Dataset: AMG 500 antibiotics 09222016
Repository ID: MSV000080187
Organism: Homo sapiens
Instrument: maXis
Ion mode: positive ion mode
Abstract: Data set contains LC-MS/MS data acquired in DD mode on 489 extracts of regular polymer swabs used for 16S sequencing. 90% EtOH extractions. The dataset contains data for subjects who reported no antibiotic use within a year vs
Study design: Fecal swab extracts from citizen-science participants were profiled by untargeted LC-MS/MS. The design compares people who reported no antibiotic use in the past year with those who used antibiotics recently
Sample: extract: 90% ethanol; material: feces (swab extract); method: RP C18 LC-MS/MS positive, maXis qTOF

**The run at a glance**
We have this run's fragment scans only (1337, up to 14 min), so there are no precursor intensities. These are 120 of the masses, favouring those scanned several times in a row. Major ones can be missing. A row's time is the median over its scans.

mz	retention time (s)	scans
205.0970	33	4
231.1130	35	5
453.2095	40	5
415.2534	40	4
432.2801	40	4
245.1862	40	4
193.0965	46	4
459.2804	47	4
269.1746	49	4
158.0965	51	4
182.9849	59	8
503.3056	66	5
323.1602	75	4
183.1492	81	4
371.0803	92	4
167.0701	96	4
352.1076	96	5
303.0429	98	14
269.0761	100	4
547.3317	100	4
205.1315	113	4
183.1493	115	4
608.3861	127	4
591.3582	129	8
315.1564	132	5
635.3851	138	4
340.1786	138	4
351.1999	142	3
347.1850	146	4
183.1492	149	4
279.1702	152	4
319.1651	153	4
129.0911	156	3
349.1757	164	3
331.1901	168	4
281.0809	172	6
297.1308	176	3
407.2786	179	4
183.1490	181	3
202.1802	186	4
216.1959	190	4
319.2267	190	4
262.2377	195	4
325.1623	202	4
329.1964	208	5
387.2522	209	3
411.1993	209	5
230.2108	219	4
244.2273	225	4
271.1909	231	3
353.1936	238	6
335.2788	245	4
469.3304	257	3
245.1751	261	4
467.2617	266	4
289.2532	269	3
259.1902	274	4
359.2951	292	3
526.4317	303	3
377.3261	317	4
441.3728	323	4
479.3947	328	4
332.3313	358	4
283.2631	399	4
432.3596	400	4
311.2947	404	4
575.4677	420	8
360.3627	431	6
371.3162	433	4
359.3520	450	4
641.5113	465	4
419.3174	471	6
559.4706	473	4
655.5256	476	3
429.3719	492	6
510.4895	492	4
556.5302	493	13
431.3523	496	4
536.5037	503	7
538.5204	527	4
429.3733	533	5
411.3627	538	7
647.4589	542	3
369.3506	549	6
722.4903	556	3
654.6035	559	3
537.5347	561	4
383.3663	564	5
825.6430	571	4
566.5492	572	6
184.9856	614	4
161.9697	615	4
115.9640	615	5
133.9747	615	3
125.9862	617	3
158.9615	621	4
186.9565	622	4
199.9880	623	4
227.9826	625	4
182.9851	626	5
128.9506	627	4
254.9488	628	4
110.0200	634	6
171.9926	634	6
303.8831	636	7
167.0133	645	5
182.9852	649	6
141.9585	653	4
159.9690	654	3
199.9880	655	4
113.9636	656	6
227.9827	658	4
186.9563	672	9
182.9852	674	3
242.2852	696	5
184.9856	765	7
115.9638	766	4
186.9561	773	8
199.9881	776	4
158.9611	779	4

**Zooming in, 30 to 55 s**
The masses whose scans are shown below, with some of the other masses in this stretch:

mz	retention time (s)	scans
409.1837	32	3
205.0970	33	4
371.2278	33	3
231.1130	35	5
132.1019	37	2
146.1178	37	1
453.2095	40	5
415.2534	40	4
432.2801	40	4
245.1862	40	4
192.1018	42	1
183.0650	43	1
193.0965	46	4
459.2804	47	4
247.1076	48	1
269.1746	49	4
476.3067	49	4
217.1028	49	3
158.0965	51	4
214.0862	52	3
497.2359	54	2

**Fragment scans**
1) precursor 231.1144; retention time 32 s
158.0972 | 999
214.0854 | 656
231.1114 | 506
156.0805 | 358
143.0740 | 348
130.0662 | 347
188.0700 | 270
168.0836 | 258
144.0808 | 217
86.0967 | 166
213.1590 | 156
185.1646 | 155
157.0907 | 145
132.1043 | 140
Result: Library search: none. Formula: undetermined. By mass alone: 156.0805 C11H10N+, 144.0808 C10H10N+, 86.0967 C5H12N+.

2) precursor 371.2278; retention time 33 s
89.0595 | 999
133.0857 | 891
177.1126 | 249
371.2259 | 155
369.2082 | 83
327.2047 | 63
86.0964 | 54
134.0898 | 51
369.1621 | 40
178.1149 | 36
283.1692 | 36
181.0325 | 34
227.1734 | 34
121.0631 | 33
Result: Best ion formula, uncertain: C16H35O9+. This scan alone may not settle the call. (p = 0.83).
Peak assignments: 371.2259 C16H35O9+ precursor; 177.1126 C8H17O4+ (loss of C8H18O5); 133.0857 C6H13O3+; 89.0595 C4H9O2+

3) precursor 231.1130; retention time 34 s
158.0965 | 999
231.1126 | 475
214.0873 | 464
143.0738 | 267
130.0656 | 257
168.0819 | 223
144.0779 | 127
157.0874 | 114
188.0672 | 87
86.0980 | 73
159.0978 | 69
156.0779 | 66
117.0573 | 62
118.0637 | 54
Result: [M+H]+ of C13H14N2O2, probably Tetrahydroharman-3-carboxylic acid, CC1NC(C(=O)O)Cc2c1[nH]c1ccccc21. (p = 0.80). Likely class: Harmala alkaloids. This scan alone may not settle the call.
Structure candidates for C13H14N2O2 [M+H]+, most likely first: 0.80 Tetrahydroharman-3-carboxylic acid, CC1NC(C(=O)O)Cc2c1[nH]c1ccccc21; 0.20 not listed
Peak assignments: 231.1126 C13H15N2O2+ precursor; 158.0965 C11H12N+ (loss of C2H3NO2); 157.0874 C11H11N+•; 130.0656 C9H8N+ indolylmethyl (quinolinium)

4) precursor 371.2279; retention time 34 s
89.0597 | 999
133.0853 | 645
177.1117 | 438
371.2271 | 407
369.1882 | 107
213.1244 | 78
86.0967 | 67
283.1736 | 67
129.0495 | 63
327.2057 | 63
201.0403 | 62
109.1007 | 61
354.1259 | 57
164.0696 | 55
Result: Best ion formula, uncertain: C16H35O9+. (p = 0.81).
Peak assignments: 371.2271 C16H35O9+ precursor; 283.1736 C12H27O7+ (loss of C4H8O2); 177.1117 C8H17O4+ (loss of C8H18O5); 133.0853 C6H13O3+; 109.1007 C8H13+; 89.0597 C4H9O2+

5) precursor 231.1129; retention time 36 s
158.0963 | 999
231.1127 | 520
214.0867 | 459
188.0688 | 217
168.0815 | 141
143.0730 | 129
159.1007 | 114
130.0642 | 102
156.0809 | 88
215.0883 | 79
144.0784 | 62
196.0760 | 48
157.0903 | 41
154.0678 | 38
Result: [M+H]+ of C13H14N2O2, probably Tetrahydroharman-3-carboxylic acid, CC1NC(C(=O)O)Cc2c1[nH]c1ccccc21. (p = 0.73). Likely class: Harmala alkaloids.
Structure candidates for C13H14N2O2 [M+H]+, most likely first: 0.73 Tetrahydroharman-3-carboxylic acid, CC1NC(C(=O)O)Cc2c1[nH]c1ccccc21; 0.27 not listed
Peak assignments: 231.1127 C13H15N2O2+ precursor; 214.0867 C13H12NO2+ (loss of NH3); 196.0760 C13H10NO+ (loss of H2O + NH3); 168.0815 C12H10N+ (loss of CH5NO2); 158.0963 C11H12N+ (loss of C2H3NO2); 156.0809 C11H10N+ (loss of C2H5NO2); 143.0730 C10H9N+•; 130.0642 C9H8N+ indolylmethyl (quinolinium)

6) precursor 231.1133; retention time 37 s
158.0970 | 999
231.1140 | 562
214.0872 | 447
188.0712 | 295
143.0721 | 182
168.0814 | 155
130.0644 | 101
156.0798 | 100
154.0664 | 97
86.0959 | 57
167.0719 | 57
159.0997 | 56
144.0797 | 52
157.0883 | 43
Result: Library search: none. Formula: undetermined. Losses from the precursor: NH3 to 214.0872. By mass alone: 158.0970 C11H12N+, 156.0798 C11H10N+, 130.0644 C9H8N+.

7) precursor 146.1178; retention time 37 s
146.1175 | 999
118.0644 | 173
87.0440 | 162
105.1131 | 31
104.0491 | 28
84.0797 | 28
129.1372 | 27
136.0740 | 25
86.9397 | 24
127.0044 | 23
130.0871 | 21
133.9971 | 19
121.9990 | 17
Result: Best ion formula, uncertain: C7H16NO2+.

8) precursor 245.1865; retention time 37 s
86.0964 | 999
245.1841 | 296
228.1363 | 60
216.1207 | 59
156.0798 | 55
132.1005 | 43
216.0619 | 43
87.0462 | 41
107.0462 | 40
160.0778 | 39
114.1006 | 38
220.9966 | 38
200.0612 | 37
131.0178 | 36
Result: Ion C12H25N2O3+, likely [M+H]+ of C12H24N2O3; structure open. (p = 0.89). Likely class: Carboxylic acids and derivatives.
Structure candidates for C12H24N2O3 [M+H]+, most likely first: 0.11 Leucylleucine, CC(C)CC(N)C(=O)NC(CC(C)C)C(=O)O; 0.06 2-[[(2S)-2-amino-4-methylpentanoyl]amino]hexanoic acid, CCCCC(NC(=O)C(N)CC(C)C)C(=O)O; 0.05 H-Leu-Ile-OH, CCC(C)C(NC(=O)C(N)CC(C)C)C(=O)O; 0.78 not listed
Peak assignments: 245.1841 C12H25N2O3+ precursor; 86.0964 C5H12N+ (loss of C7H13NO3)

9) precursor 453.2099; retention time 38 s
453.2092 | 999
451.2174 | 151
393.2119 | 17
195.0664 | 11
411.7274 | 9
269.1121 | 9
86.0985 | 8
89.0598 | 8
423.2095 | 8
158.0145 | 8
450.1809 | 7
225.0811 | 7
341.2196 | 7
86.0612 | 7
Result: The ion is C18H38KO10+. This ion alone may not settle the call.

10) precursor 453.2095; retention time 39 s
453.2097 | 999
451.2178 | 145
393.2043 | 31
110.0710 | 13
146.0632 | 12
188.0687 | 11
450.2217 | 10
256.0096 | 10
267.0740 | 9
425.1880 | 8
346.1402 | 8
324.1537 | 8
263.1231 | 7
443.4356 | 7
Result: The ion is C18H38KO10+. This ion alone may not settle the call.

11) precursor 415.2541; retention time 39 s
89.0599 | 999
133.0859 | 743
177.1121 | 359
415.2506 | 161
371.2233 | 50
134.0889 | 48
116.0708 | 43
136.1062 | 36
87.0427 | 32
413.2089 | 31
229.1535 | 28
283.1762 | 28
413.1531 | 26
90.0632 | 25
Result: [M+H]+ of C18H38O10, probably Nonaethylene glycol, OCCOCCOCCOCCOCCOCCOCCOCCOCCO. (p = 0.90). Likely class: Organooxygen compounds. This scan alone may not settle the call.
Structure candidates for C18H38O10 [M+H]+, most likely first: 0.90 Nonaethylene glycol, OCCOCCOCCOCCOCCOCCOCCOCCOCCO; 0.10 not listed
Peak assignments: 415.2506 C18H39O10+ precursor; 177.1121 C8H17O4+ from *CCOCCOCCOCCO; 133.0859 C6H13O3+ from *CCOCCOCCO; 89.0599 C4H9O2+ from *CCOCCO

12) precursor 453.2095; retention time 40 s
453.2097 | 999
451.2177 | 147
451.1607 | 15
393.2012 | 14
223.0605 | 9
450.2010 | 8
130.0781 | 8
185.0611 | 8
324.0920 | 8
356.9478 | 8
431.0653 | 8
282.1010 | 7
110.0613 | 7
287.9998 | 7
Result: Elutes with scan 11, and together they fit one molecule, C18H38O10, as [M+H]+ there and [M+K]+ here. So this ion is probably C18H38KO10+.

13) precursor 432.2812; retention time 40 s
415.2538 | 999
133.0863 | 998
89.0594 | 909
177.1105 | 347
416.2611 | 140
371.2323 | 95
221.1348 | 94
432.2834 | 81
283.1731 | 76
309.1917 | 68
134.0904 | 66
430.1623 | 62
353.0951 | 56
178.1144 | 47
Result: Appears at about the same time as scan 11, and the two masses fit one molecule, C18H38O10, as [M+H]+ there and [M+NH4]+ here. That would make the ion C18H42NO10+.
Peak assignments: 432.2834 C18H42NO10+ precursor; 415.2538 C18H39O10+ (loss of NH3); 133.0863 C6H13O3+; 89.0594 C4H9O2+

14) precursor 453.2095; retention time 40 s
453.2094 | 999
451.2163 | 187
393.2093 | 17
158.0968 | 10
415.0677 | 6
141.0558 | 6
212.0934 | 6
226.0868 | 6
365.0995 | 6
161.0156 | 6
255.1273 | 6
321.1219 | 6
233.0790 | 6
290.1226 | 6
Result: Comes out with scan 11, and together they fit one molecule, C18H38O10, as [M+H]+ there and [M+K]+ here. The ion is then C18H38KO10+.

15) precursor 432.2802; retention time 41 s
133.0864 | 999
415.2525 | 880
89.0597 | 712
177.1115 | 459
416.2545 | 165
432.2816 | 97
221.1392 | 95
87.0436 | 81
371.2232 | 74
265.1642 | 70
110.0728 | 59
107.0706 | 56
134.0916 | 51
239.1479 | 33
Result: Elutes with scan 11, and the two masses fit one molecule, C18H38O10, as [M+H]+ there and [M+NH4]+ here. [M+NH4]+ of C18H38O10, probably Nonaethylene glycol, OCCOCCOCCOCCOCCOCCOCCOCCOCCO. (p = 0.84). Likely class: Organooxygen compounds.
Structure candidates for C18H38O10 [M+NH4]+, most likely first: 0.84 Nonaethylene glycol, OCCOCCOCCOCCOCCOCCOCCOCCOCCO; 0.16 not listed
Peak assignments: 432.2816 C18H42NO10+ precursor; 415.2525 C18H39O10+ (loss of NH3); 177.1115 C8H17O4+ from *CCOCCOCCOCCO; 133.0864 C6H13O3+ from *CCOCCOCCO; 107.0706 C4H11O3+ from *OCCOCCO; 89.0597 C4H9O2+ from *CCOCCO; 87.0436 C4H7O2+

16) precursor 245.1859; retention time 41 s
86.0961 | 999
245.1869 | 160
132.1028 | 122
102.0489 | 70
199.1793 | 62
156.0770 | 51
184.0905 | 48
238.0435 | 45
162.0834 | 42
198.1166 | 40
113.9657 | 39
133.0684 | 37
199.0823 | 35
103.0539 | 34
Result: Tentatively Leucylleucine, CC(C)CC(N)C(=O)NC(CC(C)C)C(=O)O or a related isomer (C12H24N2O3, [M+H]+). (p = 0.55). Likely class: Carboxylic acids and derivatives.
Structure candidates for C12H24N2O3 [M+H]+, most likely first: 0.26 Leucylleucine, CC(C)CC(N)C(=O)NC(CC(C)C)C(=O)O; 0.10 H-Leu-Ile-OH, CCC(C)C(NC(=O)C(N)CC(C)C)C(=O)O; 0.05 H-Ile-Leu-OH, CCC(C)C(N)C(=O)NC(CC(C)C)C(=O)O; 0.59 not listed
Peak assignments: 245.1869 C12H25N2O3+ precursor; 199.1793 C11H23N2O+ (loss of CH2O2); 86.0961 C5H12N+ (loss of C7H13NO3)

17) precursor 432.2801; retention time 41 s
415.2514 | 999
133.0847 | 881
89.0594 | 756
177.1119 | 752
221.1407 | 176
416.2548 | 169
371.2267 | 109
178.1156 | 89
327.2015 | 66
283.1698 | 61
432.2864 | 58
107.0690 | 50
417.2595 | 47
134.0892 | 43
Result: Appears at about the same time as scan 11, and the two masses fit one molecule, C18H38O10, as [M+H]+ there and [M+NH4]+ here. [M+NH4]+ of C18H38O10, probably Nonaethylene glycol, OCCOCCOCCOCCOCCOCCOCCOCCOCCO. (p = 0.84). Likely class: Organooxygen compounds.
Structure candidates for C18H38O10 [M+NH4]+, most likely first: 0.84 Nonaethylene glycol, OCCOCCOCCOCCOCCOCCOCCOCCOCCO; 0.16 not listed
Peak assignments: 415.2514 C18H39O10+ (loss of NH3); 371.2267 C16H35O9+ from *OCCOCCOCCOCCOCCOCCOCCOCCO; 327.2015 C14H31O8+ from *OCCOCCOCCOCCOCCOCCOCCO; 221.1407 C13H19NO2+•; 177.1119 C8H17O4+ from *CCOCCOCCOCCO; 89.0594 C4H9O2+ from *CCOCCO

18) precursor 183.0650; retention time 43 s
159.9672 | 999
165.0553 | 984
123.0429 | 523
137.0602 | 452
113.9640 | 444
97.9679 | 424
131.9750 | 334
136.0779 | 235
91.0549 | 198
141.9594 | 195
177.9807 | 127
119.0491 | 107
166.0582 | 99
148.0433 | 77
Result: Best ion formula, uncertain: C9H11O4+. This spectrum alone may not be enough to confirm it. Some main peaks are unassigned, so the spectrum may be mixed.

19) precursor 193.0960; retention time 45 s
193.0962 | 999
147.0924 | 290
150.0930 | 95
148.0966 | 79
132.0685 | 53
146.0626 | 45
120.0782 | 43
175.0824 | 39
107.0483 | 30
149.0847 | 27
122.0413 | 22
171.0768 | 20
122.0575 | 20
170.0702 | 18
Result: Ion C10H13N2O2+, likely [M+H]+ of C10H12N2O2; structure open. This scan alone may not settle the call. (p = 0.76).
Peak assignments: 193.0962 C10H13N2O2+ precursor; 147.0924 C9H11N2+ (loss of CH2O2); 132.0685 C8H8N2+•; 107.0483 C7H7O+ (loss of C3H6N2O)

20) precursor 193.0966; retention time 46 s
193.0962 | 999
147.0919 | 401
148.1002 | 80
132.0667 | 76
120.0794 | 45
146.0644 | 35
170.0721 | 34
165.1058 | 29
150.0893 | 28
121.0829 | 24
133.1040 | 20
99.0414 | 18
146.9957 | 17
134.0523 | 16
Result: Ion C10H13N2O2+, likely [M+H]+ of C10H12N2O2; structure open. (p = 0.70).
Peak assignments: 193.0962 C10H13N2O2+ precursor; 148.1002 C9H12N2+•; 147.0919 C9H11N2+ (loss of CH2O2)

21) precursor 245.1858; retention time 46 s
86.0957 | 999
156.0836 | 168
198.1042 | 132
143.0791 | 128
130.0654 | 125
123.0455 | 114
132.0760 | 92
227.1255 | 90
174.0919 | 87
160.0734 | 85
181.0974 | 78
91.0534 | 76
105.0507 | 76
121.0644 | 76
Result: Best ion formula, uncertain: C12H25N2O3+. (p = 0.59). Likely class: Carboxylic acids and derivatives.
Peak assignments: 130.0654 C9H8N+; 121.0644 C8H9O+; 91.0534 C7H7+; 86.0957 C5H12N+ (loss of C7H13NO3)

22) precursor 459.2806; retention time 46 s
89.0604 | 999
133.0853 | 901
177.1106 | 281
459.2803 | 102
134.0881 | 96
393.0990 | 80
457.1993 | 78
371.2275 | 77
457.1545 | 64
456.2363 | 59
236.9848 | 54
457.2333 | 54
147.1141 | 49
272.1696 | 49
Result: [M+H]+ of C20H42O11, probably decaethylene glycol, OCCOCCOCCOCCOCCOCCOCCOCCOCCOCCO. (p = 0.79). Likely class: Organooxygen compounds.
Structure candidates for C20H42O11 [M+H]+, most likely first: 0.79 decaethylene glycol, OCCOCCOCCOCCOCCOCCOCCOCCOCCOCCO; 0.21 not listed
Peak assignments: 459.2803 C20H43O11+ precursor; 371.2275 C16H35O9+ from *OCCOCCOCCOCCOCCOCCOCCOCCO; 133.0853 C6H13O3+ from *CCOCCOCCO; 89.0604 C4H9O2+ from *CCOCCO

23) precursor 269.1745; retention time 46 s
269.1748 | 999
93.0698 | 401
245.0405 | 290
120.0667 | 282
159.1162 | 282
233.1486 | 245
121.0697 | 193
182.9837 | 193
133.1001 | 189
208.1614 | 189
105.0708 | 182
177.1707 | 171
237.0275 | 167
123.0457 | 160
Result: The ion is C15H25O4+. Some main peaks are unassigned, so the spectrum may be mixed.

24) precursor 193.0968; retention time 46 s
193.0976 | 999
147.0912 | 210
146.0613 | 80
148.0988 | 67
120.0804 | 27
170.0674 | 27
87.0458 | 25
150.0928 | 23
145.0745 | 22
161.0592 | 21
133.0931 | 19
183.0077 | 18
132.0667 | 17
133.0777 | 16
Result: Ion C10H13N2O2+, likely [M+H]+ of C10H12N2O2; structure open. (p = 0.82).
Peak assignments: 193.0976 C10H13N2O2+ precursor; 148.0988 C9H12N2+•; 147.0912 C9H11N2+ (loss of CH2O2); 120.0804 C8H10N+ (loss of C2H3NO2)

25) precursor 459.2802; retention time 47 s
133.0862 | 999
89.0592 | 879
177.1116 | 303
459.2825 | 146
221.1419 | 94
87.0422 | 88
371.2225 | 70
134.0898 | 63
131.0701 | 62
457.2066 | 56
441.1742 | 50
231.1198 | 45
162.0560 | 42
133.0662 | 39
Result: [M+H]+ of C20H42O11, probably decaethylene glycol, OCCOCCOCCOCCOCCOCCOCCOCCOCCOCCO. This scan alone may not settle the call. (p = 0.77).
Structure candidates for C20H42O11 [M+H]+, most likely first: 0.77 decaethylene glycol, OCCOCCOCCOCCOCCOCCOCCOCCOCCOCCO; 0.23 not listed
Peak assignments: 459.2825 C20H43O11+ precursor; 177.1116 C8H17O4+ from *CCOCCOCCOCCO; 133.0862 C6H13O3+ from *CCOCCOCCO; 131.0701 C6H11O3+; 89.0592 C4H9O2+ from *CCOCCO

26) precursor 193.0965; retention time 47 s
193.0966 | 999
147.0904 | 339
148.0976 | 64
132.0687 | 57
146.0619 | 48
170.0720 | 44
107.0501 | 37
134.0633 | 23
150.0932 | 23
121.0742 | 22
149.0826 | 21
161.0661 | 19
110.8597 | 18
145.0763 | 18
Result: Best ion formula, uncertain: C10H13N2O2+. This scan alone may not settle the call.

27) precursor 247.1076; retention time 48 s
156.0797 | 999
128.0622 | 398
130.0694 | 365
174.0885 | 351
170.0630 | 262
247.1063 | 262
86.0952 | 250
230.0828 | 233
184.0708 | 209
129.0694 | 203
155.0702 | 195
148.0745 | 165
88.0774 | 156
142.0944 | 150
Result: The ion is C13H15N2O3+.

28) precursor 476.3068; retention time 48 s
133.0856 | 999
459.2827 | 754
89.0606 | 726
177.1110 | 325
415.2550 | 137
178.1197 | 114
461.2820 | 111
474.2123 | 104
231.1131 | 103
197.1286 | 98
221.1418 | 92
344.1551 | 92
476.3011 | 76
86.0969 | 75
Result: Elutes with scan 22, and the two masses fit one molecule, C20H42O11, as [M+H]+ there and [M+NH4]+ here. [M+NH4]+ of C20H42O11, probably decaethylene glycol, OCCOCCOCCOCCOCCOCCOCCOCCOCCOCCO. (p = 0.83).
Structure candidates for C20H42O11 [M+NH4]+, most likely first: 0.83 decaethylene glycol, OCCOCCOCCOCCOCCOCCOCCOCCOCCOCCO; 0.17 not listed
Peak assignments: 476.3011 C20H46NO11+ precursor; 415.2550 C18H39O10+ from *OCCOCCOCCOCCOCCOCCOCCOCCOCCO; 177.1110 C8H17O4+ from *CCOCCOCCOCCO; 133.0856 C6H13O3+ from *CCOCCOCCO; 89.0606 C4H9O2+ from *CCOCCO

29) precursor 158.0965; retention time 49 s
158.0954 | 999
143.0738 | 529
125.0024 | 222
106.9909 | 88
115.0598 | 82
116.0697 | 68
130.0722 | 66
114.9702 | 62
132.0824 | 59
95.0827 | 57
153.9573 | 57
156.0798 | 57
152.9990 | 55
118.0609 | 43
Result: Best ion formula, uncertain: C11H12N+. This scan alone may not settle the call.

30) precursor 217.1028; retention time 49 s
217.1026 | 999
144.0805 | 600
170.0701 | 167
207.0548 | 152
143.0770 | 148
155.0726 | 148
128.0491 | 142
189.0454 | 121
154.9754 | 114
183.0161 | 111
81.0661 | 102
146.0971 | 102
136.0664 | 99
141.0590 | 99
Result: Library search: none. Formula: undetermined.

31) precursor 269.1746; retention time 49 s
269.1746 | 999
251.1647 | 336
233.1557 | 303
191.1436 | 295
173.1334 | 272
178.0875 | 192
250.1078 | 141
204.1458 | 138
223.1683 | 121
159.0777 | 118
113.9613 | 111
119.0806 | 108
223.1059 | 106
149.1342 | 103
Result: The ion is C15H25O4+.

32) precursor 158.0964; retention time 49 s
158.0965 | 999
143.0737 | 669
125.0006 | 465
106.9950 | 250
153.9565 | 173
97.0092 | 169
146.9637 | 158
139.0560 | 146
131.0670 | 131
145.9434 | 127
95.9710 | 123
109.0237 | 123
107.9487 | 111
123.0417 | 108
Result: Best ion formula, uncertain: C11H12N+. This scan alone may not settle the call. Some main peaks are unassigned, so the spectrum may be mixed.

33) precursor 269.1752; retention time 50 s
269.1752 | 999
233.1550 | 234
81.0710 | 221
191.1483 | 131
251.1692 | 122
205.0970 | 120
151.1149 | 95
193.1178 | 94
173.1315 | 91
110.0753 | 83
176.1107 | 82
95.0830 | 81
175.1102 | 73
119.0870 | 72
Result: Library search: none. Formula: undetermined.

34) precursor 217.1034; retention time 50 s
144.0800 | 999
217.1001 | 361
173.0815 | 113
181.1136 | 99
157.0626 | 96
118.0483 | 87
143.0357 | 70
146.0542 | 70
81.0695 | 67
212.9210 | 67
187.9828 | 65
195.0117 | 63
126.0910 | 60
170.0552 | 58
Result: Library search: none. Formula: undetermined. By mass alone: 170.0552 C6H8N3O3+, 81.0695 C6H9+.

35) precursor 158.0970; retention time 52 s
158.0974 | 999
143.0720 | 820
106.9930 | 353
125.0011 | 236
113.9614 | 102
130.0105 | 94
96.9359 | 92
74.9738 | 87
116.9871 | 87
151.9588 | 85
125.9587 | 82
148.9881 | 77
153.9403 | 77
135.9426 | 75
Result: Best ion formula, uncertain: C11H12N+. This scan alone may not settle the call.

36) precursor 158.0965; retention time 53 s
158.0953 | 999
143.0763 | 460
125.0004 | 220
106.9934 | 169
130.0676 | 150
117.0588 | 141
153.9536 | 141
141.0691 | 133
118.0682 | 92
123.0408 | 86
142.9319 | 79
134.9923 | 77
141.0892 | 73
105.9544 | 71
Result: Best ion formula, uncertain: C11H12N+.

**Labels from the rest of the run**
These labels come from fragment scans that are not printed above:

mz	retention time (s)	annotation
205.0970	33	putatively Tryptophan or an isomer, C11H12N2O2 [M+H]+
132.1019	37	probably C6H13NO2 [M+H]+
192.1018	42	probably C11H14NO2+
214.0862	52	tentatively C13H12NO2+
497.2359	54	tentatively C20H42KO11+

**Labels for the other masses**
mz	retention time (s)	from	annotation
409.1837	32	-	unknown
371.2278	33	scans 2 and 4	tentatively C16H35O9+
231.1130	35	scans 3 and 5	likely Tetrahydroharman-3-carboxylic acid, C13H14N2O2 [M+H]+
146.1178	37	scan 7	tentatively C7H16NO2+
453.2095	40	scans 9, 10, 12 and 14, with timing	probably [M+K]+ of the molecule that gives 415.2534 (likely Nonaethylene glycol), usually a lab contaminant
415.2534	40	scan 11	likely Nonaethylene glycol, C18H38O10 [M+H]+, usually a lab contaminant
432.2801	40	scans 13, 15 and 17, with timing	probably [M+NH4]+ of the molecule that gives 415.2534 (likely Nonaethylene glycol), usually a lab contaminant
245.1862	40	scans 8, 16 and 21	tentatively Leucylleucine or an isomer, C12H24N2O3 [M+H]+
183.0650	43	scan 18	tentatively C9H11O4+ (the spectrum may be mixed)
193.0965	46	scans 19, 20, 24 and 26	probably C10H12N2O2 [M+H]+
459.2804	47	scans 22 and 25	likely decaethylene glycol, C20H42O11 [M+H]+, usually a lab contaminant
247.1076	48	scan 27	probably C13H15N2O3+
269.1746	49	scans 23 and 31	probably C15H25O4+ (the spectrum may be mixed)
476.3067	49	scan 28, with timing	probably [M+NH4]+ of the molecule that gives 459.2804 (likely decaethylene glycol), usually a lab contaminant
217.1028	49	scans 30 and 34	unknown
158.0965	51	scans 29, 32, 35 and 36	tentatively C11H12N+

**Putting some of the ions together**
- At 40 s, 3 masses probably come from one molecule, likely Nonaethylene glycol (C18H38O10), usually a lab contaminant: 415.2534 [M+H]+, 432.2801 [M+NH4]+ and 453.2095 [M+K]+.
- At 47 s, 2 masses probably come from one molecule, likely decaethylene glycol (C20H42O11), usually a lab contaminant: 459.2804 [M+H]+ and 476.3067 [M+NH4]+.